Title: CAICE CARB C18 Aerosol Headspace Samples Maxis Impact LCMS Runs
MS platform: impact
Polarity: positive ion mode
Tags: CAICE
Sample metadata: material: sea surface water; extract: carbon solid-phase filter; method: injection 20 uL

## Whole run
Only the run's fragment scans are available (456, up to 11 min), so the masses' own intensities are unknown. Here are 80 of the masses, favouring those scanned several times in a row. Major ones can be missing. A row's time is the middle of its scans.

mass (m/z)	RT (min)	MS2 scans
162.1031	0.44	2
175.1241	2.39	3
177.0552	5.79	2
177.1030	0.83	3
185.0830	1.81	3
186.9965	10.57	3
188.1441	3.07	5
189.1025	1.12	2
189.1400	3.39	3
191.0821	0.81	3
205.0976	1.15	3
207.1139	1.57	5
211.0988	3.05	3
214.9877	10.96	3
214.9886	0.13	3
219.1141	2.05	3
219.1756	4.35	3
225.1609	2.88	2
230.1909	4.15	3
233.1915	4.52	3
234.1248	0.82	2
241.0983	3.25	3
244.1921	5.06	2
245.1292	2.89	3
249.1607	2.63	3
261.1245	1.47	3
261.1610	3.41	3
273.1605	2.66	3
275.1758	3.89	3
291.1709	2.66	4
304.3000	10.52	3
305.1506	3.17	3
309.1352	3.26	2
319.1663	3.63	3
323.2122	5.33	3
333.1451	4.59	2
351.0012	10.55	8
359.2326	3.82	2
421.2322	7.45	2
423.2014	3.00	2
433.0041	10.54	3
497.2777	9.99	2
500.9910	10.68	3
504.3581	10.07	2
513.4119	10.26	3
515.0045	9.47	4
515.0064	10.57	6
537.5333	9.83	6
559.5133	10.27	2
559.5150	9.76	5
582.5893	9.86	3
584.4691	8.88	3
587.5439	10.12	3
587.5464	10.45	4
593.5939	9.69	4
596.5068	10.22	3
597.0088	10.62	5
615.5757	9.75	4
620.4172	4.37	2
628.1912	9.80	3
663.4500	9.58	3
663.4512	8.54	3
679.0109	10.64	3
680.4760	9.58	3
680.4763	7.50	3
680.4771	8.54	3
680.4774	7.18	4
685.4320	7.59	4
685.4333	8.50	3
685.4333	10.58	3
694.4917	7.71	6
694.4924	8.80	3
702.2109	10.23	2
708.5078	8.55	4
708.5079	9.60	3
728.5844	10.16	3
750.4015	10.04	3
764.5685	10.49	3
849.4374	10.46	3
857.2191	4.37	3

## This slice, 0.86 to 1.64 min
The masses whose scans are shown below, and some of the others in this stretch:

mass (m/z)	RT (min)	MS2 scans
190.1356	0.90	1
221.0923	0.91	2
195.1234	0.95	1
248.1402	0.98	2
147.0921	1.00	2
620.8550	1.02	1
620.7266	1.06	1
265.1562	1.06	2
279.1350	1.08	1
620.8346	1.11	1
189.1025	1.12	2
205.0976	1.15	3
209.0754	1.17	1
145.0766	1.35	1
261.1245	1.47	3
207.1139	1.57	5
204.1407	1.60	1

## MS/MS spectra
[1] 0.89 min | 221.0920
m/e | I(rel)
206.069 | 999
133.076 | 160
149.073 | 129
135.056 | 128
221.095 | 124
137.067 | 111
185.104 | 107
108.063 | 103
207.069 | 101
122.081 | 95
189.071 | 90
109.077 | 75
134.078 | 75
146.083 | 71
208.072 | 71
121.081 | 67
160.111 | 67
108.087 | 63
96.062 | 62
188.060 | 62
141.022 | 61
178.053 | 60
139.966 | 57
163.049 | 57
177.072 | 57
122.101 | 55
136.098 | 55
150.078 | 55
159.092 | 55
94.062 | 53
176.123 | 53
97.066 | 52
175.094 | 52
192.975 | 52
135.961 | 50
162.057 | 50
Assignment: Tentative composition C11H13N2O3+. Estimated probability 0.69.
Structure candidates for C11H12N2O3 [M+H]+, most likely first: 5,6-dimethoxy-4-methyl-3H-quinazolin-2-one, COc1ccc2nc(=O)[nH]c(C)c2c1OC, p=10%; something else, p=90%

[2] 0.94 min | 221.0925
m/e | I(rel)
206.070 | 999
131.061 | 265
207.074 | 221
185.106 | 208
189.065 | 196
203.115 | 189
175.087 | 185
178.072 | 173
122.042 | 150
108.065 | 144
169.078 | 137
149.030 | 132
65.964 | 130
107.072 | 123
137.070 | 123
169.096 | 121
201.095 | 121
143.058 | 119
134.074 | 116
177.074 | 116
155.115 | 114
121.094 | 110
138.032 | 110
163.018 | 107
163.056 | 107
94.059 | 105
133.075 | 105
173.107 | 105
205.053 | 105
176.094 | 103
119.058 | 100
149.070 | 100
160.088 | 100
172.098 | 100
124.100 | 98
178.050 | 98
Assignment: Mass differences fit CH2O2 to 175.087. Low-mass fragments fit 108.065 C3H10NO3+. Formula candidates: C11H13N2O3+, score 0.74. Top candidate: [M+H]+ of C11H12N2O3. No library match.

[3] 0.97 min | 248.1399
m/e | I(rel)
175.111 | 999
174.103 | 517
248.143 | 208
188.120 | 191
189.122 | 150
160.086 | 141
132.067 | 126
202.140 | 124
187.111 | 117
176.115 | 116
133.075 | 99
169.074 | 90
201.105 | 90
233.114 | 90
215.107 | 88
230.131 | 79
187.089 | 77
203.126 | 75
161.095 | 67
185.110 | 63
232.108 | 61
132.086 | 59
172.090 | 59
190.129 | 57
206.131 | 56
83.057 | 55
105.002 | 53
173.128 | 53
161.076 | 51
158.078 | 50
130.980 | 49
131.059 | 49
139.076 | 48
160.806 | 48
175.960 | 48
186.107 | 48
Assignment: Mass differences fit C2H4O2 to 188.120. Tentative composition C13H18N3O2+. Estimated probability 0.58.

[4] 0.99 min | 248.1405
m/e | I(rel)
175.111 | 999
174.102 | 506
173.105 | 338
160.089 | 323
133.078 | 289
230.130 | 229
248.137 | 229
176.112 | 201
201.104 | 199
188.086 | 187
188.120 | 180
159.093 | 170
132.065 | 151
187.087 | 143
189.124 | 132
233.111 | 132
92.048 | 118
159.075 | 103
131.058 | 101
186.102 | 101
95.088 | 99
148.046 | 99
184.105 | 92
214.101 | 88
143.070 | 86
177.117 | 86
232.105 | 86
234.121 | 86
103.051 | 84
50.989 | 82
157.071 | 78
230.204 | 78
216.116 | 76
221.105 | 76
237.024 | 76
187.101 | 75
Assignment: Mass differences fit H2O to 230.130, C2H4O2 to 188.120. Formula: undetermined. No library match.

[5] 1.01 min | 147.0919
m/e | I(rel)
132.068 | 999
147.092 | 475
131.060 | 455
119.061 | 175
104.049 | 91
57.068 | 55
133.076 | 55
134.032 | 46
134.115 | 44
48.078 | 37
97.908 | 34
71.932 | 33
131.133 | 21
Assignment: Mass differences fit C2H4 to 119.061. Tentatively 2-Ethylbenzimidazole, CCc1nc2ccccc2[nH]1 (C9H10N2, [M+H]+). Estimated probability 0.63.
Structure candidates for C9H10N2 [M+H]+, most likely first: 2-Ethylbenzimidazole, CCc1nc2ccccc2[nH]1, p=63%; something else, p=37%

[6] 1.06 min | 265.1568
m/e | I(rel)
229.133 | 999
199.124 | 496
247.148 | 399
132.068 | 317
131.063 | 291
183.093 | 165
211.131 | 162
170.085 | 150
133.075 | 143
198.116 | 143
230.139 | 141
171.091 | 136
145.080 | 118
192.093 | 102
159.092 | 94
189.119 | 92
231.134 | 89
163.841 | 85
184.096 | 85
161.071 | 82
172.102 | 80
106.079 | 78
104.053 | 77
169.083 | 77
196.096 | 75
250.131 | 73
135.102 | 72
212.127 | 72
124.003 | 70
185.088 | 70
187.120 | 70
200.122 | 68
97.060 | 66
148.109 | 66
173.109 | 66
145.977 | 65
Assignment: Mass differences fit H2O to 247.148. Formula candidates: C12H26O4P+, score 0.57. Top candidate: [M+H]+ of C12H25O4P. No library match.

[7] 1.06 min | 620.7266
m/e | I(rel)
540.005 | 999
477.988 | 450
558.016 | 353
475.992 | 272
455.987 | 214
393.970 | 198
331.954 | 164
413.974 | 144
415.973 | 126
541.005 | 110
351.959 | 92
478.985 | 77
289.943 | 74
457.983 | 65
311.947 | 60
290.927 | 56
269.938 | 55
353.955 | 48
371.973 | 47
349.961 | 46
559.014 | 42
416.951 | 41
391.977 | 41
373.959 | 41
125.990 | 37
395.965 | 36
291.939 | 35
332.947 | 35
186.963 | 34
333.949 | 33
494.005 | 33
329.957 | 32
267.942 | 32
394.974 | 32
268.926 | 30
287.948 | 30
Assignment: Likely inorganic or metal-containing ion. Estimated probability 0.80.

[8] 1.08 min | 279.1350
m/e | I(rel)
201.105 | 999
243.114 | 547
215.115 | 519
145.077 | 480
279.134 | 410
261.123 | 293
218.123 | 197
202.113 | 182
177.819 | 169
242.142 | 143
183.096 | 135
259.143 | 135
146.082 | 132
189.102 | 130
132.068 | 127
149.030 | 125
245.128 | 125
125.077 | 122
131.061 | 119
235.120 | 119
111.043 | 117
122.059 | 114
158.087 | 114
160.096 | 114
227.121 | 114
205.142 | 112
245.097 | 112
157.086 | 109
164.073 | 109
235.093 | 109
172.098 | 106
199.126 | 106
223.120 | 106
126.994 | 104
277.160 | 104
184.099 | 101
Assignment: Mass differences fit 2 H2O to 243.114. Formula candidates: C11H23N2O4S+, score 0.13. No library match.

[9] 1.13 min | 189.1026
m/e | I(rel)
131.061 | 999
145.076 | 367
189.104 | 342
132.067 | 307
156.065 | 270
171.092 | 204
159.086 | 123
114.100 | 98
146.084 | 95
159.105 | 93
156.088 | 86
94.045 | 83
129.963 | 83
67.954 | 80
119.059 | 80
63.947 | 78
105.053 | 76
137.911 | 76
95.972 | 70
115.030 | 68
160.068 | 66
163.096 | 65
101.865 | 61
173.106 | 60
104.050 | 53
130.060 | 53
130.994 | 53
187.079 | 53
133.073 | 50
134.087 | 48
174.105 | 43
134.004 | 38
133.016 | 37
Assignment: Mass differences fit H2O to 171.092. Tentatively 4-(1H-benzimidazol-2-yl)butan-2-one, CC(=O)CCc1nc2ccccc2[nH]1 (C11H12N2O, [M+H]+). Estimated probability 0.57.
Structure candidates for C11H12N2O [M+H]+, most likely first: 4-(1H-benzimidazol-2-yl)butan-2-one, CC(=O)CCc1nc2ccccc2[nH]1, p=57%; 3-methyl-3,4-dihydro-1H-[1,4]oxazino[4,3-a]benzimidazole, CC1Cn2c(nc3ccccc32)CO1, p=3%; something else, p=40%

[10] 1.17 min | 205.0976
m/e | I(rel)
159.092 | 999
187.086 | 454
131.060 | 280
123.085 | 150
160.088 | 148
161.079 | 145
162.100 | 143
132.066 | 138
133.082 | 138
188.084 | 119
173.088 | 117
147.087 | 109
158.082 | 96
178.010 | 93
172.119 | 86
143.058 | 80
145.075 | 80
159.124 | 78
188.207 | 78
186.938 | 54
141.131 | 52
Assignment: Mass differences fit CH2O2 to 159.092. C11H13N2O2+; most likely C11H12N2O2 as [M+H]+. No structure assigned. A better scan would help confirm this. Estimated probability 0.72.
Structure candidates for C11H12N2O2 [M+H]+, most likely first: 4-(1H-benzimidazol-2-yl)butanoic acid, O=C(O)CCCc1nc2ccccc2[nH]1, p=18%; 4-(1H-pyrrolo[3,2-c]pyridin-4-yl)butanoic acid, O=C(O)CCCc1nccc2[nH]ccc12, p=3%; something else, p=79%

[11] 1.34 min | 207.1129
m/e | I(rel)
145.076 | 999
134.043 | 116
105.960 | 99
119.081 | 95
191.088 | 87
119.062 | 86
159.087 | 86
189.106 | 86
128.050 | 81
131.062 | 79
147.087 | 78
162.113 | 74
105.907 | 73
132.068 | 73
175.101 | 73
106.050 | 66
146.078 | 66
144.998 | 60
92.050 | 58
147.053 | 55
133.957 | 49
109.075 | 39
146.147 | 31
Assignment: Tentative composition C11H15N2O2+. Estimated probability 0.64.

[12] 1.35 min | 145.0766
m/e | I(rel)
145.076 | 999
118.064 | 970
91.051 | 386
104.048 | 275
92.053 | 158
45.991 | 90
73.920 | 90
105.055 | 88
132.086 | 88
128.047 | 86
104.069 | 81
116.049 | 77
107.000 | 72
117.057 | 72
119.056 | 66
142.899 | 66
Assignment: C9H9N2+; most likely C9H8N2 as [M+H]+. No structure assigned. Estimated probability 0.95.
Structure candidates for C9H8N2 [M+H]+, most likely first: Benzodiazepine, C1=Cc2ccccc2NN=C1, p=29%; 2-methylquinoxaline, Cc1cnc2ccccc2n1, p=14%; 5-aminoisoquinoline, Nc1cccc2cnccc12, p=8%; 3-Aminoquinoline, Nc1cnc2ccccc2c1, p=7%; something else, p=42%

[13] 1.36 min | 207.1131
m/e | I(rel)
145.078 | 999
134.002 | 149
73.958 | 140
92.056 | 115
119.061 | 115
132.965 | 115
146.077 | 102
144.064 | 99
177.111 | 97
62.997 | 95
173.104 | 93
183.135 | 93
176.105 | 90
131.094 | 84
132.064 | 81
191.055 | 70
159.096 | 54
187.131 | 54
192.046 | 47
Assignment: Tentative composition C11H15N2O2+. A better scan would help confirm this. Much of the strong signal is not assigned to this ion.

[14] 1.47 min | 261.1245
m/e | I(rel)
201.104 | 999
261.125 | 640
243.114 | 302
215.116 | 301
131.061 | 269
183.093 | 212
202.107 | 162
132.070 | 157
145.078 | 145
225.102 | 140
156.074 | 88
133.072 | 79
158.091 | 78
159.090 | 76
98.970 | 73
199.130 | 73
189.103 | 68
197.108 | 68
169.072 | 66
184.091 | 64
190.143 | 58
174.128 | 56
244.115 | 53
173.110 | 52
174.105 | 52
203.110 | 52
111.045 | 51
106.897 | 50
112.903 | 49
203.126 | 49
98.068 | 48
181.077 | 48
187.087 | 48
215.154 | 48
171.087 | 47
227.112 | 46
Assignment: Mass differences fit H2O to 243.114, C2H4O2 to 201.104. Tentative composition C14H17N2O3+. Estimated probability 0.60.

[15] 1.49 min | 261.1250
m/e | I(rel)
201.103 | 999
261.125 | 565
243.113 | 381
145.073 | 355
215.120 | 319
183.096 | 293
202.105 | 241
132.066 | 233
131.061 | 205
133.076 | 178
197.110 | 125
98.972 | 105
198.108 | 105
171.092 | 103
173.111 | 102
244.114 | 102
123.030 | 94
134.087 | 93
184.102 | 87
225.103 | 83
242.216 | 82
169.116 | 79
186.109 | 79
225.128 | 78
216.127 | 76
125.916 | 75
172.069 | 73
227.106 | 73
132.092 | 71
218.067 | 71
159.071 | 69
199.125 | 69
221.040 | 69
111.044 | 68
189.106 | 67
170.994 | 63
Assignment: Mass differences fit CH2O2 to 215.120, CH2O2 + H2O to 197.110. C14H17N2O3+; most likely C14H16N2O3 as [M+H]+. No structure assigned. A better scan would help confirm this. Estimated probability 0.75.

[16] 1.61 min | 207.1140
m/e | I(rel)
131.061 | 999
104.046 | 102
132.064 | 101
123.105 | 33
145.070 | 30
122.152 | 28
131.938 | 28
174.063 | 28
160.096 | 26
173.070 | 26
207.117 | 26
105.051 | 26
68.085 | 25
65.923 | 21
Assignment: Tentative composition C11H15N2O2+. A better scan would help confirm this. Estimated probability 0.74.

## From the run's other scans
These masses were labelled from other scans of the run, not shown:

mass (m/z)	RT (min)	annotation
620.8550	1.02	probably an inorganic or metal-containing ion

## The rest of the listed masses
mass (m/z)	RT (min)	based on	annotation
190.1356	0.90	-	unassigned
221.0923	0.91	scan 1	tentatively C11H13N2O3+
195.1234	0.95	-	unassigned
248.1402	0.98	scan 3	tentatively C13H18N3O2+
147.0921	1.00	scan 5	tentatively 2-Ethylbenzimidazole, C9H10N2 [M+H]+
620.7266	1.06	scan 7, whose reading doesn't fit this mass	unassigned
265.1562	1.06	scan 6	unassigned
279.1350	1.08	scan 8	unassigned
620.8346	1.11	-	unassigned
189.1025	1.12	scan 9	tentatively 4-(1H-benzimidazol-2-yl)butan-2-one, C11H12N2O [M+H]+
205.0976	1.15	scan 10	probably C11H12N2O2 [M+H]+
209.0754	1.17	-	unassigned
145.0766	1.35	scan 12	probably C9H8N2 [M+H]+
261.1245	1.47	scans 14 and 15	probably C14H16N2O3 [M+H]+
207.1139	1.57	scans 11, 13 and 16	tentatively C11H15N2O2+
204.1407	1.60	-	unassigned